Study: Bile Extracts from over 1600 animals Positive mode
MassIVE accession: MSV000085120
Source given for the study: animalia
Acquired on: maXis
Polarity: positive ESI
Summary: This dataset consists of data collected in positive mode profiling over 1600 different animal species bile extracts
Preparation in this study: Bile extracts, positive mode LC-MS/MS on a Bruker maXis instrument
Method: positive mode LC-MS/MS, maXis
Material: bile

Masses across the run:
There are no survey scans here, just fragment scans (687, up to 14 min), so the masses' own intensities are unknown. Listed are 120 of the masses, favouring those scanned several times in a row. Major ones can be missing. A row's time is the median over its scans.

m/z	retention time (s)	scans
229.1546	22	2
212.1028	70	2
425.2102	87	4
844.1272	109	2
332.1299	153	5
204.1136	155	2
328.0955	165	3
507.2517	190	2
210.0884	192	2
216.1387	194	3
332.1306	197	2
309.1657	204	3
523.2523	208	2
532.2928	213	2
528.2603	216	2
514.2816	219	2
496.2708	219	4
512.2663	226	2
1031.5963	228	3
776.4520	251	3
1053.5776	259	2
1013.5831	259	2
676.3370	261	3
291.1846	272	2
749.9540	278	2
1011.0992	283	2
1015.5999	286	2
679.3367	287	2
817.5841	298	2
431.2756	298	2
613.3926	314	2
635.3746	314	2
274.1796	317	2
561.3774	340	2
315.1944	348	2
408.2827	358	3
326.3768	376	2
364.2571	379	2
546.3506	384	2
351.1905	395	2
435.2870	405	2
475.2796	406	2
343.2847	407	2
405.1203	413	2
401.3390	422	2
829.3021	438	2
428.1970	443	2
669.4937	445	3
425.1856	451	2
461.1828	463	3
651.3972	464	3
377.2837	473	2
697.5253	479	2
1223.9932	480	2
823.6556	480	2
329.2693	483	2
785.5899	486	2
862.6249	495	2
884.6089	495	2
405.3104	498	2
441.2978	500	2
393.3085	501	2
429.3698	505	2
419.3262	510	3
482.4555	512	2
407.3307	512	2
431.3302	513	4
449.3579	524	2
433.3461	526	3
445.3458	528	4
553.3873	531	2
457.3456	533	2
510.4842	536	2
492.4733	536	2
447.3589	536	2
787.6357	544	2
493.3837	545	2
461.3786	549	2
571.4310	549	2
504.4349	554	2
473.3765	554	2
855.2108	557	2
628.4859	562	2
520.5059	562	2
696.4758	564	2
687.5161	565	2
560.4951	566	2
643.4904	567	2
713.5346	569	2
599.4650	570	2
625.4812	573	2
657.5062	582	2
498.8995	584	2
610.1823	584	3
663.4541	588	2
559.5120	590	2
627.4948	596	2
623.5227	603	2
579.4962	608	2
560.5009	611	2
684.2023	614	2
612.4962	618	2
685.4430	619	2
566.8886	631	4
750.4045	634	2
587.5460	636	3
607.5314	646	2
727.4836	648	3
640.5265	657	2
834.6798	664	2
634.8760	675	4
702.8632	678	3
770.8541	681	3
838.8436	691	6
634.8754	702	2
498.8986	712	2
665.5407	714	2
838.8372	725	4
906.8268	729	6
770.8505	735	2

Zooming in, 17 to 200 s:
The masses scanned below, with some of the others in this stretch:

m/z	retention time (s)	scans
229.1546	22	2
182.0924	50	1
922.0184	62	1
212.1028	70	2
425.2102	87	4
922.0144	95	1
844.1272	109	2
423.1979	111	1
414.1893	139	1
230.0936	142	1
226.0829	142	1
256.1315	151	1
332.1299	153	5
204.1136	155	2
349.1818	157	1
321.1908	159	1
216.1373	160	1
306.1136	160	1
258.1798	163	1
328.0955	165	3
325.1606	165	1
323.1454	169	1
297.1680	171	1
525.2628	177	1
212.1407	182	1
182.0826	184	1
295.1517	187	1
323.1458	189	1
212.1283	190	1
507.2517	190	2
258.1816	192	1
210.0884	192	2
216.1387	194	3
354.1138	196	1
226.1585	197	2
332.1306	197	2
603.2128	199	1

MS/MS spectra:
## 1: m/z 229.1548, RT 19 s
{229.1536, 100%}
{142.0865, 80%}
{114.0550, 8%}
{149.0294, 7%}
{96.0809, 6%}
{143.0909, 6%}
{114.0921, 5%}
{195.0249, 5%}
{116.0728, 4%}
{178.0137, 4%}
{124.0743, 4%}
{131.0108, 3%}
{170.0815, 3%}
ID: Tentatively Tmap, CC(C(=O)N1CCCC1C(=O)[O-])[N+](C)(C)C (C11H20N2O3, [M+H]+). This scan alone may not settle the call. Confidence 0.67.
Peaks: 96.0809: C6H10N+ | 114.0550: C5H8NO2+ | 114.0921: C6H12NO+ | 124.0743: C7H10NO+ | 142.0865: C7H12NO2+ (loss of C4H9NO) | 170.0815: C8H12NO3+ (loss of C3H9N) | 229.1536: precursor
Chance of each structure for C11H20N2O3 [M+H]+: 0.67 Tmap, CC(C(=O)N1CCCC1C(=O)[O-])[N+](C)(C)C | 0.33 something else

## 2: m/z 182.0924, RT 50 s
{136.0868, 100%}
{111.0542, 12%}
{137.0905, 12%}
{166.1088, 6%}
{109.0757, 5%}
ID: Best ion formula, uncertain: C8H12N3O2+. Confidence 0.56.
Peaks: 109.0757: C6H9N2+ (loss of C2H3NO2) | 111.0542: C5H7N2O+ (loss of C3H5NO) | 136.0868: C7H10N3+ (loss of CH2O2)

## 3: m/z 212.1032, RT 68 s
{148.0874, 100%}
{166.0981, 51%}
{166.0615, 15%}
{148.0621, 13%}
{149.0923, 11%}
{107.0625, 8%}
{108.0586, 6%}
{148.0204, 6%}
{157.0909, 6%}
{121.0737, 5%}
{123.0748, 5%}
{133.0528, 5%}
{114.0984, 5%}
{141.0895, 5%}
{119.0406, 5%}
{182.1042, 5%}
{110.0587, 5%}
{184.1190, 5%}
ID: Best ion formula, uncertain: C9H14N3O3+. Confidence 0.65.
Peaks: 110.0587: C6H8NO+ | 123.0748: C3H11N2O3+ (loss of C6H3N) | 148.0874: C8H10N3+ (loss of CH2O2 + H2O) | 166.0615: C7H8N3O2+ (loss of C2H6O) | 166.0981: C8H12N3O+ (loss of CH2O2)

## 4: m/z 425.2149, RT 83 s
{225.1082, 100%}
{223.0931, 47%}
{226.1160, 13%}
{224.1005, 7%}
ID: C20H34NaO8+; most likely C20H34O8 as [M+Na]+. No structure assigned. This scan alone may not settle the call. Confidence 0.77.
Peaks: 223.0931: C10H16NaO4+ | 225.1082: C10H18NaO4+

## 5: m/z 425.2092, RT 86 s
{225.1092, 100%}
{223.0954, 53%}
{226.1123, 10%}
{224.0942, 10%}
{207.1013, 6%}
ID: C20H34NaO8+; most likely C20H34O8 as [M+Na]+. No structure assigned. Confidence 0.81.
Peaks: 207.1013: C12H15O3+ | 225.1092: C10H18NaO4+

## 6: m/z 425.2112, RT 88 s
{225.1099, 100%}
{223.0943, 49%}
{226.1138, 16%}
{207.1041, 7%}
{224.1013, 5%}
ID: C20H34NaO8+; most likely C20H34O8 as [M+Na]+. No structure assigned. This scan alone may not settle the call. Confidence 0.77.

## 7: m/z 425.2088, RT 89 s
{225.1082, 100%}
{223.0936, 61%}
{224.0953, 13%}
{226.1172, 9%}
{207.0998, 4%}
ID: C20H34NaO8+; most likely C20H34O8 as [M+Na]+. No structure assigned. This scan alone may not settle the call. Confidence 0.76.
Peaks: 223.0936: C10H16NaO4+ | 225.1082: C10H18NaO4+

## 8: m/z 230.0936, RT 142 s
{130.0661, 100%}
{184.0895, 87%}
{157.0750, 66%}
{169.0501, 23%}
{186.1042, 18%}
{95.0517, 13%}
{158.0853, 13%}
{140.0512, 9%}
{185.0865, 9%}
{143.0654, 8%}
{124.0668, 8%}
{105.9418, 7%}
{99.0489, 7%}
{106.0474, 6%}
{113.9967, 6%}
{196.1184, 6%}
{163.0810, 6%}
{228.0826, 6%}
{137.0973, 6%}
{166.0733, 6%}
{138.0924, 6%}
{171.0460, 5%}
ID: Losses from the precursor: CO2 to 186.1042, CH2O2 to 184.0895. Small ions: 138.0924 C8H12NO+, 137.0973 C9H13O+.

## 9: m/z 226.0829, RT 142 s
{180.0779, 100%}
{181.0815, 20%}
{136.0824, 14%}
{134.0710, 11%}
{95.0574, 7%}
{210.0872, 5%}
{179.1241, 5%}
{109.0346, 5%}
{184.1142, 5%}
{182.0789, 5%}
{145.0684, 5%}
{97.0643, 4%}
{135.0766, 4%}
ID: Losses from the precursor: CH2O2 to 180.0779. Candidate ion formulas, none certain: C9H12N3O4+, score 0.34.

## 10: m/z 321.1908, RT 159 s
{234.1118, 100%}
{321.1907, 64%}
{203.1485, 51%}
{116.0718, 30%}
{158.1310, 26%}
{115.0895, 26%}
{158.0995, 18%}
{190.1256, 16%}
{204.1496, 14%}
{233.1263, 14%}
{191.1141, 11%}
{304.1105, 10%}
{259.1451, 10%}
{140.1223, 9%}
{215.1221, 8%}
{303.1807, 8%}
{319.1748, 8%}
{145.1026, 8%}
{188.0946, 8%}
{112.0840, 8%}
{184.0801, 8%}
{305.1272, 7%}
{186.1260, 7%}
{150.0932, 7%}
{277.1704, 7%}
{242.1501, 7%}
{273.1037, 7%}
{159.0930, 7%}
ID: C16H25N4O3+; most likely C16H24N4O3 as [M+H]+. No structure assigned. Confidence 0.81.
Peaks: 116.0718: C5H10NO2+ | 186.1260: C13H16N+ | 191.1141: C6H15N4O3+ | 203.1485: C8H19N4O2+ | 233.1263: C13H17N2O2+ (loss of C3H8N2O) | 234.1118: C13H16NO3+ (loss of C3H9N3) | 242.1501: C11H20N3O3+ (loss of C5H5N) | 259.1451: C15H19N2O2+ (loss of CH6N2O) | 303.1807: C16H23N4O2+ (loss of H2O) | 321.1907: precursor

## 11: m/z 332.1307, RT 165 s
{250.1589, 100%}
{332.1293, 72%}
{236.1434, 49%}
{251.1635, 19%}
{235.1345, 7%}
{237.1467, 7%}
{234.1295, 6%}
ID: Candidate ion formulas, none certain: C18H22NO3S+, score 0.65. The first would be C18H21NO3S as [M+H]+. Under C18H22NO3S+: assigned ions: 250.1589 C18H20N+, 236.1434 C17H18N+.

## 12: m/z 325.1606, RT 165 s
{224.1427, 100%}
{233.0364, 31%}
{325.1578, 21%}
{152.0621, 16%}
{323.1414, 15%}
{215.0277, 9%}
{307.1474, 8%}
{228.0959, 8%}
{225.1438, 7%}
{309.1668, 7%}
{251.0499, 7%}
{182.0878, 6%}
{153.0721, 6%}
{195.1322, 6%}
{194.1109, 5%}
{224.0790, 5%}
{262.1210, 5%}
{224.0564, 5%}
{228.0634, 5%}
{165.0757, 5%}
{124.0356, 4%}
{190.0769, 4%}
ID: Best ion formula, uncertain: C15H26NaO6+. The call may need more than this one scan.

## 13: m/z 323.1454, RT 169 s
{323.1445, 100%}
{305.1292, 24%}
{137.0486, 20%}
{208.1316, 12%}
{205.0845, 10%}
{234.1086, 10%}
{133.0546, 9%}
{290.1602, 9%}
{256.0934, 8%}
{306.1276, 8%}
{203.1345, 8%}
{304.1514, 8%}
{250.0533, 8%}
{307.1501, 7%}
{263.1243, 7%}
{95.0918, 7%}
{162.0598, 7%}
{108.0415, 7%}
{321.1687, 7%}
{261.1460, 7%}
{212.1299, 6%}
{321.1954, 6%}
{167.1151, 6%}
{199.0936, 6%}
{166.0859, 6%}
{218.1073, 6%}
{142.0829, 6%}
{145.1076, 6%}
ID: Best ion formula, uncertain: C15H24NaO6+. The call may need more than this one scan.

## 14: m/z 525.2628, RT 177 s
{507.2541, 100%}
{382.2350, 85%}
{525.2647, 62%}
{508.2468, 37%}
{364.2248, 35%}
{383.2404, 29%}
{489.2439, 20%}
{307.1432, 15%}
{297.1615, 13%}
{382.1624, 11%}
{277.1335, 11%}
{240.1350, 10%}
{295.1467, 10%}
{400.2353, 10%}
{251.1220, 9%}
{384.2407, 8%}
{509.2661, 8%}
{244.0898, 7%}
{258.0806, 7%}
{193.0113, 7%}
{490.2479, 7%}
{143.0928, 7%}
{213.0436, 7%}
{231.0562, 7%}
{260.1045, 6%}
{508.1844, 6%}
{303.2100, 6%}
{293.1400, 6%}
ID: Losses from the precursor: H2O to 507.2541, 2 H2O to 489.2439.

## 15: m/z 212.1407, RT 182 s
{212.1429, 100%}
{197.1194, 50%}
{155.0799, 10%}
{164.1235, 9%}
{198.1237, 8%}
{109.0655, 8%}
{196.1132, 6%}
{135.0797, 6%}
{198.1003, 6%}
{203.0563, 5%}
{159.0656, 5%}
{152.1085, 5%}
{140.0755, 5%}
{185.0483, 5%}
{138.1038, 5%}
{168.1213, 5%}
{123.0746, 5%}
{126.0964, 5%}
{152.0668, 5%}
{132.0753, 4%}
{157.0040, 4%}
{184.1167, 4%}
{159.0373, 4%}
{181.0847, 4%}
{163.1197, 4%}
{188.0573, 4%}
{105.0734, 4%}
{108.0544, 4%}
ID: C15H18N+; most likely C15H17N as [M+H]+. No structure assigned. This scan alone may not settle the call. Confidence 0.82.
Peaks: 196.1132: C14H14N+ (loss of CH4) | 212.1429: precursor

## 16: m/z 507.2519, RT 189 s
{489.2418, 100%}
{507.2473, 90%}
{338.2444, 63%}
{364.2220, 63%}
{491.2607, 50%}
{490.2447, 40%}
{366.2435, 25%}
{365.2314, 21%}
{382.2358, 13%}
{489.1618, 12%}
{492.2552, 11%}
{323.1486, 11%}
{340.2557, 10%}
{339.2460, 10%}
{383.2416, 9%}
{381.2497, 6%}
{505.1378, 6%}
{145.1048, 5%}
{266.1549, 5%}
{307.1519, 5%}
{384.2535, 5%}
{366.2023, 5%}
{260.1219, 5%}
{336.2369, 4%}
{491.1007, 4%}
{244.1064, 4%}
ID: Losses from the precursor: H2O to 489.2418. Candidate ion formulas, none certain: C26H39N2O6S+, score 0.14.

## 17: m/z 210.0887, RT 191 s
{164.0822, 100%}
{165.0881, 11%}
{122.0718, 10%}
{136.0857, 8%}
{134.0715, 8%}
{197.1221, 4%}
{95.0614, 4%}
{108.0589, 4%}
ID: C9H12N3O3+; most likely C9H11N3O3 as [M+H]+. No structure assigned. Confidence 0.80.
Peaks: 95.0614: C5H7N2+ | 122.0718: C6H8N3+ (loss of C3H4O3) | 134.0715: C7H8N3+ (loss of C2H4O3) | 136.0857: C7H10N3+ (loss of C2H2O3) | 164.0822: C8H10N3O+ (loss of CH2O2)
Chance of each structure for C9H11N3O3 [M+H]+: 0.19 4-pyrimidin-2-ylmorpholine-3-carboxylic acid, O=C(O)C1COCCN1c1ncccn1 | 0.04 2-morpholin-4-ylpyrimidine-4-carboxylic acid, O=C(O)c1ccnc(N2CCOCC2)n1 | 0.77 something else

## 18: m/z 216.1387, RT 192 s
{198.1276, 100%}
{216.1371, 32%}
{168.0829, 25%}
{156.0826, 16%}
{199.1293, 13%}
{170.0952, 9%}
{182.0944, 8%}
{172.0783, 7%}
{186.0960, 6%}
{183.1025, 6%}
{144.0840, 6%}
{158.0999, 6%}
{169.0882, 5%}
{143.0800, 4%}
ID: Best ion formula, uncertain: C14H18NO+. This scan alone may not settle the call. Confidence 0.78.
Peaks: 170.0952: C12H12N+ (loss of C2H6O) | 198.1276: C14H16N+ (loss of H2O) | 216.1371: precursor

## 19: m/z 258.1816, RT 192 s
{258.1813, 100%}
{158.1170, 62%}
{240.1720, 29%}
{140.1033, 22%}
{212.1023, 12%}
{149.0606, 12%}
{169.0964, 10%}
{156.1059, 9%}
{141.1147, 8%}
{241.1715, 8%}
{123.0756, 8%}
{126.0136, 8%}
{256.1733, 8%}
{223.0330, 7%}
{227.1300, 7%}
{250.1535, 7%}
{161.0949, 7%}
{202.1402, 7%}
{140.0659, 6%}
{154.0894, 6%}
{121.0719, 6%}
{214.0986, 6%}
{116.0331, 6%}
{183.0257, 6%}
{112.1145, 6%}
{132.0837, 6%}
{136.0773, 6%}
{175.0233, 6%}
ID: Losses from the precursor: H2O to 240.1720. Small ions: 116.0331 C4H6NO3+.

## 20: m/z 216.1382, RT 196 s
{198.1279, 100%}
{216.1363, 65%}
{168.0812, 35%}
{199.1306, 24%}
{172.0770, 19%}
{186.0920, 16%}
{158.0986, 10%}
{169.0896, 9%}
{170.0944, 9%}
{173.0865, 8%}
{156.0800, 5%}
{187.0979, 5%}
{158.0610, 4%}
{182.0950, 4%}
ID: C14H18NO+; most likely C14H17NO as [M+H]+. No structure assigned. Confidence 0.89.
Peaks: 156.0800: C11H10N+ (loss of C3H8O) | 158.0610: C10H8NO+ (loss of C4H10) | 168.0812: C12H10N+ | 172.0770: C11H10NO+ (loss of C3H8) | 182.0950: C13H12N+ | 186.0920: C12H12NO+ (loss of C2H6) | 198.1279: C14H16N+ (loss of H2O) | 216.1363: precursor

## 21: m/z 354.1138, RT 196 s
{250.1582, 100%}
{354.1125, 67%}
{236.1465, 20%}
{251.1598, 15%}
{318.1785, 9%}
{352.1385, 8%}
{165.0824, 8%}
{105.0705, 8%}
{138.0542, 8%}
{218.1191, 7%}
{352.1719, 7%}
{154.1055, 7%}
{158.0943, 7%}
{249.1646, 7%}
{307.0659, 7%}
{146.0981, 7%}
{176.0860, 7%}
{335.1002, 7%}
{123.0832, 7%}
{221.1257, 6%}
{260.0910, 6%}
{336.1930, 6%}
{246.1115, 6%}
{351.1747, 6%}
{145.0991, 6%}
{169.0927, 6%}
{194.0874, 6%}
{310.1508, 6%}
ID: Small ions: 105.0705 C8H9+.

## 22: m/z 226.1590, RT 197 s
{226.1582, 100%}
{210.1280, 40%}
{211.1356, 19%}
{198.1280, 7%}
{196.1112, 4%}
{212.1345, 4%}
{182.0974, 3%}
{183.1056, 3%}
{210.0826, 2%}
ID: Composition C16H20N+; not identified further. Confidence 0.99.
Peaks: 182.0974: C13H12N+ (loss of C3H8) | 196.1112: C14H14N+ (loss of C2H6) | 198.1280: C14H16N+ (loss of C2H4) | 210.1280: C15H16N+ (loss of CH4) | 226.1582: precursor

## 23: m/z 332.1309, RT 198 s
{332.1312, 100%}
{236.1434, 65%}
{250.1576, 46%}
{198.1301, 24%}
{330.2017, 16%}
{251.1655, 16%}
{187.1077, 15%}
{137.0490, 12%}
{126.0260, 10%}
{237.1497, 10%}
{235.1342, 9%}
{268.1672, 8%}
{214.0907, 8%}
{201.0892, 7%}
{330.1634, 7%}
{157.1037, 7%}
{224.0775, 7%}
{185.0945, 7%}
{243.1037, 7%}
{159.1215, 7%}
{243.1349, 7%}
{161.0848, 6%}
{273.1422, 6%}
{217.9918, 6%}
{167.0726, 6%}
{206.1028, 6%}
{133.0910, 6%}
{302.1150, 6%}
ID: Candidate ion formulas, none certain: C18H22NO3S+, score 0.49.

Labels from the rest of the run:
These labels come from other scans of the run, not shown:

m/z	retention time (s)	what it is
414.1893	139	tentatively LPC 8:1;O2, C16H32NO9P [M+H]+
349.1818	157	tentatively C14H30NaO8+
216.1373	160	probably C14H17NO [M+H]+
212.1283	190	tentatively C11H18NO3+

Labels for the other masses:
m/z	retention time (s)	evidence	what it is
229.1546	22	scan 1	tentatively Tmap, C11H20N2O3 [M+H]+
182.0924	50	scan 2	tentatively C8H12N3O2+
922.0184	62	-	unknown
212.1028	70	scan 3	tentatively C9H14N3O3+
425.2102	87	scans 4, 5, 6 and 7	probably C20H34O8 [M+Na]+
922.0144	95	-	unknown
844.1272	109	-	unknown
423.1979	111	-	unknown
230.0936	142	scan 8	unknown
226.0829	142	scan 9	unknown
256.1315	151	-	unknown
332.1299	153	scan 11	unknown
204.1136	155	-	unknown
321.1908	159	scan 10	probably C16H24N4O3 [M+H]+
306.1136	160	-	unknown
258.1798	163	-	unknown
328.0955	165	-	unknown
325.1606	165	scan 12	tentatively C15H26NaO6+
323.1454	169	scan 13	tentatively C15H24NaO6+
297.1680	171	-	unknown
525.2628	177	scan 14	unknown
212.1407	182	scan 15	probably C15H17N [M+H]+
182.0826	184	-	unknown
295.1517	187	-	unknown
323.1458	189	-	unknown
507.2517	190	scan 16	unknown
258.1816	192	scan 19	unknown
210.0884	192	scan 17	probably C9H11N3O3 [M+H]+
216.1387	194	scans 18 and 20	probably C14H17NO [M+H]+
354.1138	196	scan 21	unknown
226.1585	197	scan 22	C16H20N+
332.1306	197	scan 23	unknown
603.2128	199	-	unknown